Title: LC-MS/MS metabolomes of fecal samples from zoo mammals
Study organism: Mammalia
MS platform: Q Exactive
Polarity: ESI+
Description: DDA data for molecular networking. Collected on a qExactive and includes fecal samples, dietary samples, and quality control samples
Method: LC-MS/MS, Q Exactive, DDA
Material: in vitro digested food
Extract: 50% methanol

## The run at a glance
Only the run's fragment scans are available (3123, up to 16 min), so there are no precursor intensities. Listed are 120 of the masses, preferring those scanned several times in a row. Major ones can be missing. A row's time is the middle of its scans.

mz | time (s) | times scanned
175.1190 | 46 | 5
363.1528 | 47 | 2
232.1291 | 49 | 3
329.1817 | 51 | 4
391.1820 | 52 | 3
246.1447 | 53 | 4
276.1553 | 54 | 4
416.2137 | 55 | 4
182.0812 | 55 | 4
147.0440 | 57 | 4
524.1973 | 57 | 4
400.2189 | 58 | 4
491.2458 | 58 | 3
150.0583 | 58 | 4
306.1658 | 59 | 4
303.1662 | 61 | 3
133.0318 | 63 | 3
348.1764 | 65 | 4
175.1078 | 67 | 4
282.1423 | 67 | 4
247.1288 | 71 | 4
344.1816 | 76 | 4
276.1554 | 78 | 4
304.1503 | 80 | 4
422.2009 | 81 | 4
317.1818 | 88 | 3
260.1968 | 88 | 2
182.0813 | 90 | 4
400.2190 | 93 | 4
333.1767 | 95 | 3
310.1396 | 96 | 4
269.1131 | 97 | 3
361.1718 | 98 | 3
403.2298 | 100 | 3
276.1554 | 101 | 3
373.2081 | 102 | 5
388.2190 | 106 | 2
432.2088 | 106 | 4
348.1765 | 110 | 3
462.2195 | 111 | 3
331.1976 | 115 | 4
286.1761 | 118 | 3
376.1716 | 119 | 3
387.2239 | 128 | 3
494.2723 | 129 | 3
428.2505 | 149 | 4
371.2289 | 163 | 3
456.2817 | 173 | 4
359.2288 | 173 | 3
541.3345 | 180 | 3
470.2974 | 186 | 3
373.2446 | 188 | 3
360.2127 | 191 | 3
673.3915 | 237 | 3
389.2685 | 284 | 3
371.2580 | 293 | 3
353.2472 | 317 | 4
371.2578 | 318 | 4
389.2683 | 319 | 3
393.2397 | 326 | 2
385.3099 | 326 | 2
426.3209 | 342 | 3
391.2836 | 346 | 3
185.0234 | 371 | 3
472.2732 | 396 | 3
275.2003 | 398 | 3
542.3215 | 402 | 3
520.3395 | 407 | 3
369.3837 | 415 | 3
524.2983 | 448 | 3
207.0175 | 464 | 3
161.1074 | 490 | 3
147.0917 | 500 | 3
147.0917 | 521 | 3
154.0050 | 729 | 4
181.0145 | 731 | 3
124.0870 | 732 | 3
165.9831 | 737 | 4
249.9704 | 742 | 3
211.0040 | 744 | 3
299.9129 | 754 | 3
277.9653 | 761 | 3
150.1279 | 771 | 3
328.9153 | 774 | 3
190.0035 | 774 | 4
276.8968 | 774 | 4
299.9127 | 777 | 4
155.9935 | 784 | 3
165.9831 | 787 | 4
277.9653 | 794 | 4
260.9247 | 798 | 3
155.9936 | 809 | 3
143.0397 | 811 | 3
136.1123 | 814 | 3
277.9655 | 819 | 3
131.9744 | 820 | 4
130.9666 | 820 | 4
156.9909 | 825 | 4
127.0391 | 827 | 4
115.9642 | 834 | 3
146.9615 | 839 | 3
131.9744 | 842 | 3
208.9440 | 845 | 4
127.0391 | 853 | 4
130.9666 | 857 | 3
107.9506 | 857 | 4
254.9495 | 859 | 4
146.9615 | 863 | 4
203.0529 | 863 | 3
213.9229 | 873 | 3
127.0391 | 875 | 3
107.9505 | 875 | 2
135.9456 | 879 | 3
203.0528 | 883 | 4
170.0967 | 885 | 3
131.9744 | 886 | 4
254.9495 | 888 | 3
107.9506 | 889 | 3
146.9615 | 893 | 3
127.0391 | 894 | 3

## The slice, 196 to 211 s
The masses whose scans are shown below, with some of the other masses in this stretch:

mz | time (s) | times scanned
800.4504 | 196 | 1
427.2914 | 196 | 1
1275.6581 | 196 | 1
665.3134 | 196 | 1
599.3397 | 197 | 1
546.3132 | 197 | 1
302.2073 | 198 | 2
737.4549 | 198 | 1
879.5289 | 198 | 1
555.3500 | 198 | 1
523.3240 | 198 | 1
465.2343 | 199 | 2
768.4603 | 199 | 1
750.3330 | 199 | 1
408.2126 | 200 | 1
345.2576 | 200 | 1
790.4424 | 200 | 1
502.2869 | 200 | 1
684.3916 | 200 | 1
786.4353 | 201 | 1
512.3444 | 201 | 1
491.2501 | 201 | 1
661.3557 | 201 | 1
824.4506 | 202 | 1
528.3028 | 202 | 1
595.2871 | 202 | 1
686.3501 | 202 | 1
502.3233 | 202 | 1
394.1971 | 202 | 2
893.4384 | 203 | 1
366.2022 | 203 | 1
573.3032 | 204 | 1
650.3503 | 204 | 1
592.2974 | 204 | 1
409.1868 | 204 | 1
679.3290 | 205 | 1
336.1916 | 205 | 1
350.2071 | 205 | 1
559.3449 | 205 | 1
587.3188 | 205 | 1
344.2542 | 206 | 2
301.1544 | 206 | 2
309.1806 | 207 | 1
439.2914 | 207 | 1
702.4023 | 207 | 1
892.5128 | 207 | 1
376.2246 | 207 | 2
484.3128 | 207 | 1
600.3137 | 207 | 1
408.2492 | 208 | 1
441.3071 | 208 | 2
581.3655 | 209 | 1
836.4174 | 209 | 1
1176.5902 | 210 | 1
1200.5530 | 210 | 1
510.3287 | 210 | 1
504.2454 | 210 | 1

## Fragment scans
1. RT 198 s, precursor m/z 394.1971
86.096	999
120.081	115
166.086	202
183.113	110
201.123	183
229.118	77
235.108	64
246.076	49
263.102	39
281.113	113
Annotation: Ion C19H28N3O6+, likely [M+H]+ of C19H27N3O6; structure open.

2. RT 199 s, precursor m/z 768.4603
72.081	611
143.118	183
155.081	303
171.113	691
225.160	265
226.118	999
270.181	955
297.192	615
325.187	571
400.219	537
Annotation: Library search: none. No formula scored well. By mass alone: 171.113 C8H15N2O2+, 155.081 C7H11N2O2+, 143.118 C7H15N2O+, 72.081 C4H10N+.

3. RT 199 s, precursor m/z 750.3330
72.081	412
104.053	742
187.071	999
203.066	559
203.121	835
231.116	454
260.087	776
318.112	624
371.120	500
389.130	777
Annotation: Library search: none. No formula scored well. By mass alone: 72.081 C4H10N+.

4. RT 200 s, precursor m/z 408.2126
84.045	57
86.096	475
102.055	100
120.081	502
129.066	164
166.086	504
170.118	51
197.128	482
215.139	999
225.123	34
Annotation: Tentatively Glu-Ile-Phe, CCC(C)C(NC(=O)C(N)CCC(=O)O)C(=O)NC(Cc1ccccc1)C(=O)O or a related isomer (C20H29N3O6, [M+H]+). Class: Polypeptides.

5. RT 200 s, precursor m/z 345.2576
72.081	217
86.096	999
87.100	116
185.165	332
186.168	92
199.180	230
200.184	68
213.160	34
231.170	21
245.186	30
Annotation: Ion C17H34N3O4+, likely [M+H]+ of C17H33N3O4; structure open. The selected precursor is its M+1 isotope peak.

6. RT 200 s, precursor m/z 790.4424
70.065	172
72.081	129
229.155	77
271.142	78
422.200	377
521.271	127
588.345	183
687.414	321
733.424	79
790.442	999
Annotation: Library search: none. No formula scored well. By mass alone: 72.081 C4H10N+, 70.065 C4H8N+. Possible markers: 70.065 (proline immonium).

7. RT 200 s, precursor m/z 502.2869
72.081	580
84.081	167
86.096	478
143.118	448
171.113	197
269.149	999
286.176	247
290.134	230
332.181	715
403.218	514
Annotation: Ion C22H40N5O8+, likely [M+H]+ of C22H39N5O8; structure open.

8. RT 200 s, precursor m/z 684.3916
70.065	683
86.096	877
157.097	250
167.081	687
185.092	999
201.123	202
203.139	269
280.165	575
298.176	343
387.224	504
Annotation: Best ion formula, uncertain: C31H54N7O10+. Another ion of the same compound would help confirm this.

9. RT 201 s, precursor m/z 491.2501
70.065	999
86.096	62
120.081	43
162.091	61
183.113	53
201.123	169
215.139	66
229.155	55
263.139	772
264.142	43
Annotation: The ion is C24H35N4O7+.

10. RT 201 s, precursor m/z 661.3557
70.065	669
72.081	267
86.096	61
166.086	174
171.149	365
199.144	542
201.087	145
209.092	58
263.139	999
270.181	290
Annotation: Best ion formula, uncertain: C32H49N6O9+.

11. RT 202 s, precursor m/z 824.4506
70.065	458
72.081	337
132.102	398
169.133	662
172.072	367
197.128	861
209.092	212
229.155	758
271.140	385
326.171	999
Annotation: Best ion formula, uncertain: C37H62N9O12+.
Candidates for C37H61N9O12 [M+H]+, with the chance of each:
CCC(C)C(NC(=O)C(CO)NC(=O)C(NC(=O)C1CCCN1C(=O)C(C)NC(=O)C(N)CC(N)=O)C(C)C)C(=O)N1CCCC1C(=O)NC(CCC(C)=O)C(=O)O (0.05)
CC(C)CC(NC(=O)CNC(=O)C(CCC(N)=O)NC(=O)C1CCC(=O)N1)C(=O)NC(CC(C)C)C(=O)N1CCCC1C(=O)NC(C(=O)NC(CO)C(=O)O)C(C)C (in silico) (0.05)
something else (0.90)

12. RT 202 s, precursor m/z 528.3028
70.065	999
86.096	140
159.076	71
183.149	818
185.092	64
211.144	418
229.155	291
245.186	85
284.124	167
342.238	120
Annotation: Ion C24H42N5O8+, likely [M+H]+ of C24H41N5O8; structure open.

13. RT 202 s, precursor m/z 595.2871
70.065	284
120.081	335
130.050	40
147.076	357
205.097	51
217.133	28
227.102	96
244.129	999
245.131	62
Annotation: Best ion formula, uncertain: C28H40N6NaO7+. Another ion of the same compound would help confirm this.

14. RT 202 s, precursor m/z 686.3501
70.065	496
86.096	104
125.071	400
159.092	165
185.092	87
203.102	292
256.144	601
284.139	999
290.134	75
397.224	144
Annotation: Best ion formula, uncertain: C33H48N7O9+.

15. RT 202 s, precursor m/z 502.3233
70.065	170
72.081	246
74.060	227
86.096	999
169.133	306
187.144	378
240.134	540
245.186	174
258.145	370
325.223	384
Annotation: Ion C23H44N5O7+, likely [M+H]+ of C23H43N5O7; structure open.

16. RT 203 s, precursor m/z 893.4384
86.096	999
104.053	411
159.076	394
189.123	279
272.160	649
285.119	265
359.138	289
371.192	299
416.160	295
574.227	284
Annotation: Best ion formula, uncertain: C44H61N8O12+. Another ion of the same compound would help confirm this.

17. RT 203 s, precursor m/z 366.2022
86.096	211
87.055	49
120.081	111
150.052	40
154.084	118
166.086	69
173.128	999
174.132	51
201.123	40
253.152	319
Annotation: Tentatively Ser-Leu-Phe, CC(C)CC(NC(=O)C(N)CO)C(=O)NC(Cc1ccccc1)C(=O)O or a related isomer (C18H27N3O5, [M+H]+).
Candidates for C18H27N3O5 [M+H]+, with the chance of each:
Ser-Leu-Phe, CC(C)CC(NC(=O)C(N)CO)C(=O)NC(Cc1ccccc1)C(=O)O (0.26)
Ser-Ile-Phe, CCC(C)C(NC(=O)C(N)CO)C(=O)NC(Cc1ccccc1)C(=O)O (0.07)
something else (0.67)

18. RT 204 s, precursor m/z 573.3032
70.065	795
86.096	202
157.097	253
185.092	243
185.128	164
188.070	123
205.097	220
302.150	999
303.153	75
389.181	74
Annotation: Ion C28H41N6O7+, likely [M+H]+ of C28H40N6O7; structure open. Class: Polypeptides.
Candidates for C28H40N6O7 [M+H]+, with the chance of each:
CCC(C)C(N)C(=O)NC(C)C(=O)NC(CO)C(=O)N1CCCC1C(=O)NC(Cc1c[nH]c2ccccc12)C(=O)O (in silico) (0.14)
something else (0.86)

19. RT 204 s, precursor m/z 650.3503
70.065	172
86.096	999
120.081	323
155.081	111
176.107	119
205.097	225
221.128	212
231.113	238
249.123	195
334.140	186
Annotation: The ion is C30H48N7O9+.

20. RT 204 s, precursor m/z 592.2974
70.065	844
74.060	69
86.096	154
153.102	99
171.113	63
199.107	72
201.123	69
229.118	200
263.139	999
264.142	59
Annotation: Ion C28H42N5O9+, likely [M+H]+ of C28H41N5O9; structure open.
Candidates for C28H41N5O9 [M+H]+, with the chance of each:
CCC(C)C(N)C(=O)NC(CC(=O)O)C(=O)NC(C(=O)N1CCCC1C(=O)NC(Cc1ccccc1)C(=O)O)C(C)O (in silico) (0.14)
CC(C)CC(N)C(=O)NC(CC(=O)O)C(=O)NC(C(=O)N1CCCC1C(=O)NC(Cc1ccccc1)C(=O)O)C(C)O (in silico) (0.07)
something else (0.79)

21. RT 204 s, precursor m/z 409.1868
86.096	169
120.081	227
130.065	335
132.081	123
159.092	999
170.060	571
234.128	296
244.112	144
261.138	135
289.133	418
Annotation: Likely NC(Cc1c[nH]c2ccccc12)C(=O)NC(Cc1ccccc1)C(=O)NCC(=O)O or a close isomer (C22H24N4O4, [M+H]+). Class: Polypeptides.

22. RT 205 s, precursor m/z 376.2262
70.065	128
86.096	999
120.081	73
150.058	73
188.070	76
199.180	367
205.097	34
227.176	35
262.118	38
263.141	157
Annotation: Tentatively Leu-Ile-Met, CCC(C)C(NC(=O)C(N)CC(C)C)C(=O)NC(CCSC)C(=O)O or a related isomer (C17H33N3O4S, [M+H]+).

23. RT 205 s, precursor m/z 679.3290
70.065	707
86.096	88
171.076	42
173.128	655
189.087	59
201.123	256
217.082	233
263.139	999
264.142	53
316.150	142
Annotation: Best ion formula, uncertain: C31H47N6O11+.
Candidates for C31H46N6O11 [M+H]+, with the chance of each:
CC(C)CC(NC(=O)C(N)CO)C(=O)NC(CC(=O)O)C(=O)N1CCCC1C(=O)NC(C(=O)NC(Cc1ccccc1)C(=O)O)C(C)O (in silico) (0.09)
CC(C)CC(NC(=O)C(N)CO)C(=O)N1CCCC1C(=O)NC(CO)C(=O)NC(Cc1ccccc1)C(=O)NC(CCC(=O)O)C(=O)O (0.05)
something else (0.86)

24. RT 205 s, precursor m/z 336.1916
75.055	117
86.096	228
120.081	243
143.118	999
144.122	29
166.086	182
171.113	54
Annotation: Ion C17H26N3O4+, likely [M+H]+ of C17H25N3O4; structure open.
Candidates for C17H25N3O4 [M+H]+, with the chance of each:
Gly-Ile-Phe, CCC(C)C(NC(=O)CN)C(=O)NC(Cc1ccccc1)C(=O)O (0.22)
Gly-Leu-Phe, CC(C)CC(NC(=O)CN)C(=O)NC(Cc1ccccc1)C(=O)O (0.19)
something else (0.59)

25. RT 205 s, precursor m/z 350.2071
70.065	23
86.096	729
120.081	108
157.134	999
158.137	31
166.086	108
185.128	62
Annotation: Likely Ile-Ala-Phe, CCC(C)C(N)C(=O)NC(C)C(=O)NC(Cc1ccccc1)C(=O)O or a close isomer (C18H27N3O4, [M+H]+). Class: Polypeptides.

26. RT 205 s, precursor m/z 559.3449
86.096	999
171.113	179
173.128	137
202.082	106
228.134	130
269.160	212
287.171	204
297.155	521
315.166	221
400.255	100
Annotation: Ion C25H47N6O8+, likely [M+H]+ of C25H46N6O8; structure open. Class: Carboxylic acids and derivatives.

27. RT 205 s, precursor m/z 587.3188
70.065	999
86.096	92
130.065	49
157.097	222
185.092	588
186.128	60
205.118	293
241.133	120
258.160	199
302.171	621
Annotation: The ion is C29H43N6O7+. Class: Polypeptides.

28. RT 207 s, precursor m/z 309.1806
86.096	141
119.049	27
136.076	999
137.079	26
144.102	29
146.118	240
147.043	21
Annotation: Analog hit: H-Tyr-Leu-OH | CC(C)CC(NC(=O)C(N)Cc1ccc(O)cc1)C(=O)O | [M+H]+ | delta +14.0157 | +CH2. (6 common, 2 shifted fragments) Ion C16H25N2O4+, neutral C16H24N2O4. Likely change: one more CH2 (methylated form or homolog).

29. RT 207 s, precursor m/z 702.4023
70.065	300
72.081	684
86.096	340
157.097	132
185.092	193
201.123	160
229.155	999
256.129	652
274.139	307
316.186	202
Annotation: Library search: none. Tentative formulas, best first: C40H53FN5O5+ 0.23. By mass alone: 157.097 C7H13N2O2+, 86.096 C5H12N+, 72.081 C4H10N+, 70.065 C4H8N+. Possible markers: 86.096 (leucine or isoleucine immonium), 70.065 (proline immonium).

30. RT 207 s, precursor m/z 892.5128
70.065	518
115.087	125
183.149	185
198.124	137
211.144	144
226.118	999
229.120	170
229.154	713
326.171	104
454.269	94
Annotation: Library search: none. No formula scored well. By mass alone: 115.087 C5H11N2O+, 70.065 C4H8N+. Possible markers: 70.065 (proline immonium).

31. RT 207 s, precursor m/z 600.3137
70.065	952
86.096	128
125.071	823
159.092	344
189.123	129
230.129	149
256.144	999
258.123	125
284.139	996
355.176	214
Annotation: Ion C29H42N7O7+, likely [M+H]+ of C29H41N7O7; structure open.

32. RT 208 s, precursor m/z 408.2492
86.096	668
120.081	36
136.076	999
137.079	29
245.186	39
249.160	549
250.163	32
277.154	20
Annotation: Tentatively Tyr-Leu-Ile, CCC(C)C(NC(=O)C(CC(C)C)NC(=O)C(N)Cc1ccc(O)cc1)C(=O)O or a related isomer (C21H33N3O5, [M+H]+).
Candidates for C21H33N3O5 [M+H]+, with the chance of each:
Tyr-Leu-Leu, CC(C)CC(NC(=O)C(CC(C)C)NC(=O)C(N)Cc1ccc(O)cc1)C(=O)O (0.04)
Tyr-Leu-Ile, CCC(C)C(NC(=O)C(CC(C)C)NC(=O)C(N)Cc1ccc(O)cc1)C(=O)O (0.04)
Neurotensin 11-13, CCC(C)C(NC(=O)C(N)Cc1ccc(O)cc1)C(=O)NC(CC(C)C)C(=O)O (0.03)
Leu-Tyr-Ile, CCC(C)C(NC(=O)C(Cc1ccc(O)cc1)NC(=O)C(N)CC(C)C)C(=O)O (0.03)
something else (0.86)

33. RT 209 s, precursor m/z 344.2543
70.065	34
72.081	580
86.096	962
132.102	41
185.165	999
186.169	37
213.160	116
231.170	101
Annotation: Ion C17H34N3O4+, likely [M+H]+ of C17H33N3O4; structure open. Class: Polypeptides.
Candidates for C17H33N3O4 [M+H]+, with the chance of each:
Val-Ile-Ile, CCC(C)C(NC(=O)C(NC(=O)C(N)C(C)C)C(C)CC)C(=O)O (0.06)
Val-Ile-Leu, CCC(C)C(NC(=O)C(N)C(C)C)C(=O)NC(CC(C)C)C(=O)O (0.04)
Val-Leu-Ile, CCC(C)C(NC(=O)C(CC(C)C)NC(=O)C(N)C(C)C)C(=O)O (0.03)
something else (0.87)

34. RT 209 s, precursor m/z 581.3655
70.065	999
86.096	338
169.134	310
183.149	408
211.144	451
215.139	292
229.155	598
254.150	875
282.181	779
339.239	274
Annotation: Ion C28H49N6O7+, likely [M+H]+ of C28H48N6O7; structure open.

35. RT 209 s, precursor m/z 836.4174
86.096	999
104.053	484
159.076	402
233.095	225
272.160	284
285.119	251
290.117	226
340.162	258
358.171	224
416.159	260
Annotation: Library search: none. No formula scored well. By mass alone: 159.076 C6H11N2O3+, 86.096 C5H12N+. Possible markers: 86.096 (leucine or isoleucine immonium).

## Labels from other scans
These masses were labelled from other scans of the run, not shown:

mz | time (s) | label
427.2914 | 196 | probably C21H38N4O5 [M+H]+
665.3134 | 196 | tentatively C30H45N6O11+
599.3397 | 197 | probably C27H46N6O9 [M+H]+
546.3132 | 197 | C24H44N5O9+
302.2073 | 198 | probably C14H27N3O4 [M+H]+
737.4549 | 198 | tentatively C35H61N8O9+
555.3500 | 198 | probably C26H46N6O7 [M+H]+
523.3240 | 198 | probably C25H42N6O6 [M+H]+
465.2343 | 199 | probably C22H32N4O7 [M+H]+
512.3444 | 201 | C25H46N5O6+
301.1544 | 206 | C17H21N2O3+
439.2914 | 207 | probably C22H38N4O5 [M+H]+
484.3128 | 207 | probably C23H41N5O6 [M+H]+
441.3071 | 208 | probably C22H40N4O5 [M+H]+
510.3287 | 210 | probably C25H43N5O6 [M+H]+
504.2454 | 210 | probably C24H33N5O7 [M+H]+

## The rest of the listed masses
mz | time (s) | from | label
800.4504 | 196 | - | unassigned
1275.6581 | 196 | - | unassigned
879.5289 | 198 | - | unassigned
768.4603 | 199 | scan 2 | unassigned
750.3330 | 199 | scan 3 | unassigned
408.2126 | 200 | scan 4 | tentatively Glu-Ile-Phe or an isomer, C20H29N3O6 [M+H]+
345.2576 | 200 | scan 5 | perhaps an isotope peak of C17H34N3O4+
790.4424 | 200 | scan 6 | unassigned
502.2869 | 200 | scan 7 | probably C22H39N5O8 [M+H]+
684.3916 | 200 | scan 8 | tentatively C31H54N7O10+
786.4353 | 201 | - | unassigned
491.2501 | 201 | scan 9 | C24H35N4O7+
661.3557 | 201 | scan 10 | tentatively C32H49N6O9+
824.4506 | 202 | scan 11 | tentatively C37H62N9O12+
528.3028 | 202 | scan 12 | probably C24H41N5O8 [M+H]+
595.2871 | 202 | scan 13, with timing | probably [M+Na]+ of the molecule that gives 573.3032 (C28H40N6O7)
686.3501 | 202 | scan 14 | tentatively C33H48N7O9+
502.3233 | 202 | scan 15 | probably C23H43N5O7 [M+H]+
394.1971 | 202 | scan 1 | probably C19H27N3O6 [M+H]+
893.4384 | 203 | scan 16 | tentatively C44H61N8O12+
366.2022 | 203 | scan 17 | tentatively Ser-Leu-Phe or an isomer, C18H27N3O5 [M+H]+
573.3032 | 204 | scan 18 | probably C28H40N6O7 [M+H]+
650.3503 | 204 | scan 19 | C30H48N7O9+
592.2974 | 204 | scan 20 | probably C28H41N5O9 [M+H]+
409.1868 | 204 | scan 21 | likely NC(Cc1c[nH]c2ccccc12)C(=O)NC(Cc1ccccc1)C(=O)NCC(=O)O or an isomer, C22H24N4O4 [M+H]+
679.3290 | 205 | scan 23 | tentatively C31H47N6O11+
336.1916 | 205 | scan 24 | probably C17H25N3O4 [M+H]+
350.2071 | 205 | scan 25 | likely Ile-Ala-Phe or an isomer, C18H27N3O4 [M+H]+
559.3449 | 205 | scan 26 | probably C25H46N6O8 [M+H]+
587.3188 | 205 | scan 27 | C29H43N6O7+
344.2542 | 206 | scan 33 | probably C17H33N3O4 [M+H]+
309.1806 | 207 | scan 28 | probably C16H24N2O4 [M+H]+
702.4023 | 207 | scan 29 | unassigned
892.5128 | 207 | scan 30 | unassigned
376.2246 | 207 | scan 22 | tentatively Leu-Ile-Met or an isomer, C17H33N3O4S [M+H]+
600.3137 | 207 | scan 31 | probably C29H41N7O7 [M+H]+
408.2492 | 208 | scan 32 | tentatively Tyr-Leu-Ile or an isomer, C21H33N3O5 [M+H]+
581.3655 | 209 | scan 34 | probably C28H48N6O7 [M+H]+
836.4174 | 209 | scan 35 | unassigned
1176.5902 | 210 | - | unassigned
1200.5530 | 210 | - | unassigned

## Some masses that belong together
- At 204 s, 2 masses probably come from one molecule, C28H40N6O7: 573.3032 [M+H]+ and 595.2871 [M+Na]+.